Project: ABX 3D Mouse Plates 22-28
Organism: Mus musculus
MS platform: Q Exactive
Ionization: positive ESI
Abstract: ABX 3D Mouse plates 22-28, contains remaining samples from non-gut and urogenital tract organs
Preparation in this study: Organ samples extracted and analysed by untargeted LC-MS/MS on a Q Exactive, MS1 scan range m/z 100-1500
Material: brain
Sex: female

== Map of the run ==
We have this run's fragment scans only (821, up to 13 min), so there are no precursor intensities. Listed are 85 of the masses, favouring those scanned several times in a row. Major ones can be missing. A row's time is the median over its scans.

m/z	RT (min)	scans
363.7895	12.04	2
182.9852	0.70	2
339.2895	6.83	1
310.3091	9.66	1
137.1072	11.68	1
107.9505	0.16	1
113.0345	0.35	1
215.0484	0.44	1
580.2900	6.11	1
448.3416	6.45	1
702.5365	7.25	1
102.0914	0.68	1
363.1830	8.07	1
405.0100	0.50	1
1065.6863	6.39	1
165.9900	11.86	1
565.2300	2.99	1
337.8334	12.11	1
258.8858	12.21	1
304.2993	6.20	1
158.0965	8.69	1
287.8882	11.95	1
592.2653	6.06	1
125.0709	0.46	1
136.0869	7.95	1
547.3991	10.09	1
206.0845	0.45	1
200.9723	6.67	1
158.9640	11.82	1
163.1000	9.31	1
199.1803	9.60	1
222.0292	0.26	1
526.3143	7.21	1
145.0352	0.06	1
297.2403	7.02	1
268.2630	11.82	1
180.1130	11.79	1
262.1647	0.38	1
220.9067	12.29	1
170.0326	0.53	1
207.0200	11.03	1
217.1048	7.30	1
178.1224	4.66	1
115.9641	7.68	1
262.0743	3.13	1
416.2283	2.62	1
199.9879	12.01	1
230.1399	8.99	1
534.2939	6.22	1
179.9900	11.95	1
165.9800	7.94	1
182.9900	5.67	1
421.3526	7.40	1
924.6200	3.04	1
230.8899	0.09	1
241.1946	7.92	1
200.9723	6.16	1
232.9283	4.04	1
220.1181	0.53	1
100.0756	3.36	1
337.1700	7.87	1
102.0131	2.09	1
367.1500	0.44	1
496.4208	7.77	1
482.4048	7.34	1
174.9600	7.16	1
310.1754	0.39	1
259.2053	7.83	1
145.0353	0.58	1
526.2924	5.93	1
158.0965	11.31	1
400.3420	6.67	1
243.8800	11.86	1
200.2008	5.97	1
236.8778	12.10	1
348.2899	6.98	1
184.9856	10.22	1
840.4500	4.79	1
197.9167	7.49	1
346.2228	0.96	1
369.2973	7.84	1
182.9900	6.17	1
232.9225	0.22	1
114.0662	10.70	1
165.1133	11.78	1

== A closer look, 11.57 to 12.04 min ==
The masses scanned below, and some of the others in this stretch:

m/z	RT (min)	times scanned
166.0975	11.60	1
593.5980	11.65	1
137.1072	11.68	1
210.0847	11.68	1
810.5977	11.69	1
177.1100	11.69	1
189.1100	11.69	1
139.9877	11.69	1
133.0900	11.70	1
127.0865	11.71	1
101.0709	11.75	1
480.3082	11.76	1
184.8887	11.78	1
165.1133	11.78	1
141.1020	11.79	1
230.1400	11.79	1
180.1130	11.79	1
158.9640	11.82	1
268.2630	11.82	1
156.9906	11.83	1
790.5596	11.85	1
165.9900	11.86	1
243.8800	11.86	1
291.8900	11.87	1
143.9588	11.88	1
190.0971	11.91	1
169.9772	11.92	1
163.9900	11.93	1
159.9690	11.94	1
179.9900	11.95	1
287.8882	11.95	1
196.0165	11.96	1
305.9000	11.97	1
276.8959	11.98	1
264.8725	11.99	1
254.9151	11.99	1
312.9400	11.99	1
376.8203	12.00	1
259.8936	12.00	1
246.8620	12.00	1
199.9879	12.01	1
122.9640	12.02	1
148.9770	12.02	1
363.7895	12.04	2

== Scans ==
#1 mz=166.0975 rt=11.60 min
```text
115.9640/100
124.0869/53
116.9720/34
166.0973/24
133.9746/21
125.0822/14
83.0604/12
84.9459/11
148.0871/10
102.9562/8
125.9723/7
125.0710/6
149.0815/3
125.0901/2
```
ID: The ion is C8H12N3O+. This scan alone may not settle the call. Much of the strong signal is not assigned to this ion.

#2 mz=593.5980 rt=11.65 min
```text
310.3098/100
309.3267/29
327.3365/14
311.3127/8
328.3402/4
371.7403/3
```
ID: Likely CCCCCCCCCCCCCCCCCC(=O)NCCNC(=O)CCCCCCCCCCCCCCCCC or a close isomer (C38H76N2O2, [M+H]+).
Annotated peaks:
- 309.3267 = C20H41N2+
- 310.3098 = C20H40NO+
- 327.3365 = C20H43N2O+

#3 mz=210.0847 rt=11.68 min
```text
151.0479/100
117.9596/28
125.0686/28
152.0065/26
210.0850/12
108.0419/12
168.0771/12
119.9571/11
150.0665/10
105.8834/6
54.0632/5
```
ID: Ion formula probably C7H13N3NaO3+.
Possible structures for C7H13N3O3 [M+Na]+ (probability):
- 0.17 CC(=O)NC(=O)NC(C)NC(C)=O (in silico)
- 0.83 not listed
Annotated peaks:
- 108.0419 = C4H7NNaO+
- 125.0686 = C4H10N2NaO+ (C3H3NO2 lost)
- 150.0665 = C7H8N3O+
- 151.0479 = C5H8N2NaO2+ (C2H5NO lost)
- 152.0065 = C3H3N3NaO3+ (C4H10 lost)
- 168.0771 = C7H10N3O2+
- 210.0850 = precursor

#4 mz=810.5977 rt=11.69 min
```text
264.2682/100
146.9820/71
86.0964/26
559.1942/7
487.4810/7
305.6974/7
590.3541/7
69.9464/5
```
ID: A weak lead: PC 38:4, C46H84NO8P, [M+H]+. This ion alone may not settle the call.
Annotated peaks:
- 86.0964 = C5H12N+
- 264.2682 = C18H34N+

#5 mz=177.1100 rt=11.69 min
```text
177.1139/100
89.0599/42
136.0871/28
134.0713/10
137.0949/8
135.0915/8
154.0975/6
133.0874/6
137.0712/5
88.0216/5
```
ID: The ion at 89.0599 would be the monomer if this is a proton-bound dimer.

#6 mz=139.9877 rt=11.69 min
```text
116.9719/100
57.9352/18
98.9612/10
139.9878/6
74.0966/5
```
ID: Likely nickel adduct ion: NiC4H6N2+.

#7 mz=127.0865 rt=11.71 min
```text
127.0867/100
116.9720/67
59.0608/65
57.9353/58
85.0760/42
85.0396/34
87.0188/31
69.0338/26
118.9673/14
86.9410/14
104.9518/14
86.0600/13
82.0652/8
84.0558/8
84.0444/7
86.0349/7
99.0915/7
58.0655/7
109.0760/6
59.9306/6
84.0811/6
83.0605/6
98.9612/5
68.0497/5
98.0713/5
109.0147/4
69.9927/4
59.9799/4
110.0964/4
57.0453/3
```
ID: C6H11N2O+; most likely C6H10N2O as [M+H]+. No structure assigned.

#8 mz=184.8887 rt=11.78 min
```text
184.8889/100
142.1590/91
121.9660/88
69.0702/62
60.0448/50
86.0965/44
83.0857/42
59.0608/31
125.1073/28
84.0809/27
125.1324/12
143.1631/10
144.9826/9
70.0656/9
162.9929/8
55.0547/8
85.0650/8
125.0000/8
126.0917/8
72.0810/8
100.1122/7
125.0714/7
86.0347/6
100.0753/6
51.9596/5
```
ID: No confident match or formula.

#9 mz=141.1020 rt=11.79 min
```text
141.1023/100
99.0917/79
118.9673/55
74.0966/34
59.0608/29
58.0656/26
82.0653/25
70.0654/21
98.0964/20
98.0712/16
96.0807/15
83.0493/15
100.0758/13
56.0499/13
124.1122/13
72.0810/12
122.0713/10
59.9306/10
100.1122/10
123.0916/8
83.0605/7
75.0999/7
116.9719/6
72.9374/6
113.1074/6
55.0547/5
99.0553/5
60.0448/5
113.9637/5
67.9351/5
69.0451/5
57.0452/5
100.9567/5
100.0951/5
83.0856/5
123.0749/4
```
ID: C7H13N2O+; most likely C7H12N2O as [M+H]+. No structure assigned.
Annotated peaks:
- 55.0547 = C4H7+ (C3H6N2O lost)
- 56.0499 = C3H6N+ (C4H7NO lost)
- 57.0452 = C2H5N2+ (C5H8O lost)
- 58.0656 = C3H8N+ (C4H5NO lost)
- 59.0608 = C2H7N2+ (C5H6O lost)
- 60.0448 = C2H6NO+ (C5H7N lost)
- 69.0451 = C3H5N2+ (C4H8O lost)
- 70.0654 = C4H8N+ (C3H5NO lost)
- 72.0810 = C4H10N+ (C3H3NO lost)
- 74.0966 = C4H12N+ (C3HNO lost)
- 82.0653 = C5H8N+ (C2H5NO lost)
- 83.0493 = C5H7O+ (C2H6N2 lost)
- 83.0605 = C4H7N2+ (C3H6O lost)
- 83.0856 = C6H11+ (CH2N2O lost)
- 96.0807 = C6H10N+ (CH3NO lost)
- 98.0964 = C6H12N+ (HNCO lost)
- 99.0553 = C4H7N2O+ (C3H6 lost)
- 99.0917 = C5H11N2+ (C2H2O lost)
- 100.0758 = C5H10NO+ (C2H3N lost)
- 113.1074 = C6H13N2+ (CO lost)
- 123.0916 = C7H11N2+ (H2O lost)
- 141.1023 = precursor

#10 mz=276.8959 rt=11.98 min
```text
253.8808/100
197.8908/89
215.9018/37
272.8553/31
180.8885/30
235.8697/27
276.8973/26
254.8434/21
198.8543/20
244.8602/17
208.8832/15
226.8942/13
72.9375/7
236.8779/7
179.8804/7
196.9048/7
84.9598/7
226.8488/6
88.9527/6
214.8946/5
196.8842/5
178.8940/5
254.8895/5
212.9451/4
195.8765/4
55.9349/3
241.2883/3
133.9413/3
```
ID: Likely inorganic or metal-containing ion.

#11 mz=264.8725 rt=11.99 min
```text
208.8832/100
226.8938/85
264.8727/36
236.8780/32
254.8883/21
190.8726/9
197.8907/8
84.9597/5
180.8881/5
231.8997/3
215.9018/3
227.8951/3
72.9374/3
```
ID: Likely inorganic or metal-containing ion.

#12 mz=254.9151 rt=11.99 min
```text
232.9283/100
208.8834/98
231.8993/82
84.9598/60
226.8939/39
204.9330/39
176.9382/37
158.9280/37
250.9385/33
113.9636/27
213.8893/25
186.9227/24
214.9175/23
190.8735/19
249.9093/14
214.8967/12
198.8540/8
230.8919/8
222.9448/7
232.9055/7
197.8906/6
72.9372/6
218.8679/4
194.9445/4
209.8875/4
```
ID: Likely inorganic or metal-containing ion.

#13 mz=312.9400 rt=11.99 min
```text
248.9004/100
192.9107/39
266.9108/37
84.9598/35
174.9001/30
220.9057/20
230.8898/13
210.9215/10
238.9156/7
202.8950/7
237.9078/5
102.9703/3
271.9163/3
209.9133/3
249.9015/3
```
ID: Likely inorganic or metal-containing ion.

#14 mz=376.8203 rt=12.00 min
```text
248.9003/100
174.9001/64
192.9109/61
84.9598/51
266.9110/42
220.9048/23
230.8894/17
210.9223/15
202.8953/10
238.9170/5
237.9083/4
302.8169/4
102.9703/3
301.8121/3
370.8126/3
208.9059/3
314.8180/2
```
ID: Likely inorganic or metal-containing ion.

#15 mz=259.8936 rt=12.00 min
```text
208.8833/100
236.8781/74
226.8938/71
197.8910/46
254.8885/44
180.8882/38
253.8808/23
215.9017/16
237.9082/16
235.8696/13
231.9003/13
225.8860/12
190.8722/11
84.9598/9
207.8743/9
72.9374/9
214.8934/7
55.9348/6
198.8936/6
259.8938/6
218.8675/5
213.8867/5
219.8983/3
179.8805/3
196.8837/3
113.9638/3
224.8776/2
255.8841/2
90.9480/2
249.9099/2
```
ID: Likely inorganic or metal-containing ion.

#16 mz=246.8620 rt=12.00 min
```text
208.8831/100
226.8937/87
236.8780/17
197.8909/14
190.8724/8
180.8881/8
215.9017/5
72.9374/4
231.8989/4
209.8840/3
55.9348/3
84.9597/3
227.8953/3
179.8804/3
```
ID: Likely inorganic or metal-containing ion.

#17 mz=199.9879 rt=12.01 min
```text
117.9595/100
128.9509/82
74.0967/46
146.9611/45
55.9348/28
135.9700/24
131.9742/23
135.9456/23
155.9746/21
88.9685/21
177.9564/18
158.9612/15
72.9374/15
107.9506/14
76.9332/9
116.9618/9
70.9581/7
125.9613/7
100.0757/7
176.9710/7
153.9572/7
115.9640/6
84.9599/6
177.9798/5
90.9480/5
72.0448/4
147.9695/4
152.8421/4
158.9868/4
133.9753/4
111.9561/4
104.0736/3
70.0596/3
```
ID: Likely inorganic or metal-containing ion.

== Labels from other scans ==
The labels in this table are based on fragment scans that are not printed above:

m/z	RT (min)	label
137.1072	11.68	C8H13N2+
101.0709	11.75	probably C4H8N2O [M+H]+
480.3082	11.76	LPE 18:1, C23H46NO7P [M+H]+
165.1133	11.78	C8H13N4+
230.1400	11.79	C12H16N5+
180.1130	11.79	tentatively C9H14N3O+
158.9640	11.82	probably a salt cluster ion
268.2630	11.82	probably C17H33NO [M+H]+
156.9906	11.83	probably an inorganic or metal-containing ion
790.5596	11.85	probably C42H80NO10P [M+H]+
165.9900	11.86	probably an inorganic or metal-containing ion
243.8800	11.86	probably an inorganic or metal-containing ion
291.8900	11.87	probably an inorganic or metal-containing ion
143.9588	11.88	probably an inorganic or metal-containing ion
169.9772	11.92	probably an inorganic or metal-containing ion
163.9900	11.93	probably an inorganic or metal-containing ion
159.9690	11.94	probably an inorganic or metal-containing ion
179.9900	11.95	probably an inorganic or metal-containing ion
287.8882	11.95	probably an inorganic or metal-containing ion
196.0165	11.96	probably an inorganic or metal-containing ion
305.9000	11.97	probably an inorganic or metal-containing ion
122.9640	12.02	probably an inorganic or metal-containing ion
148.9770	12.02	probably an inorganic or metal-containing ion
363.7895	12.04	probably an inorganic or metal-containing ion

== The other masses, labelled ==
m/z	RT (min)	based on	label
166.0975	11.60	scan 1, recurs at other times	probably C8H12N3O+ (the spectrum may be mixed) (perhaps background, or a peak's tail)
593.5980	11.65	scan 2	likely CCCCCCCCCCCCCCCCCC(=O)NCCNC(=O)CCCCCCCCCCCCCCCCC or an isomer, C38H76N2O2 [M+H]+, usually a lab contaminant
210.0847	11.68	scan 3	tentatively C7H13N3NaO3+
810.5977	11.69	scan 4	tentatively PC 38:4, C46H84NO8P [M+H]+
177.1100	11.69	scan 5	unassigned
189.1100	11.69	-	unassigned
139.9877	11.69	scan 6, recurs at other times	probably a nickel adduct ion (perhaps background, or a peak's tail)
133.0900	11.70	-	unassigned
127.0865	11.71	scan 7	probably C6H10N2O [M+H]+
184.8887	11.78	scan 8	unassigned
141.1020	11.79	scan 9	probably C7H12N2O [M+H]+
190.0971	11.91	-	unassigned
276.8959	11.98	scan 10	probably an inorganic or metal-containing ion
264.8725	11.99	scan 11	probably an inorganic or metal-containing ion
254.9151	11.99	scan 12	probably an inorganic or metal-containing ion
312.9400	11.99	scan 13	probably an inorganic or metal-containing ion
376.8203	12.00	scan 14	probably an inorganic or metal-containing ion
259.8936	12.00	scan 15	probably an inorganic or metal-containing ion
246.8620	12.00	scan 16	probably an inorganic or metal-containing ion
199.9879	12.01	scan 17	probably an inorganic or metal-containing ion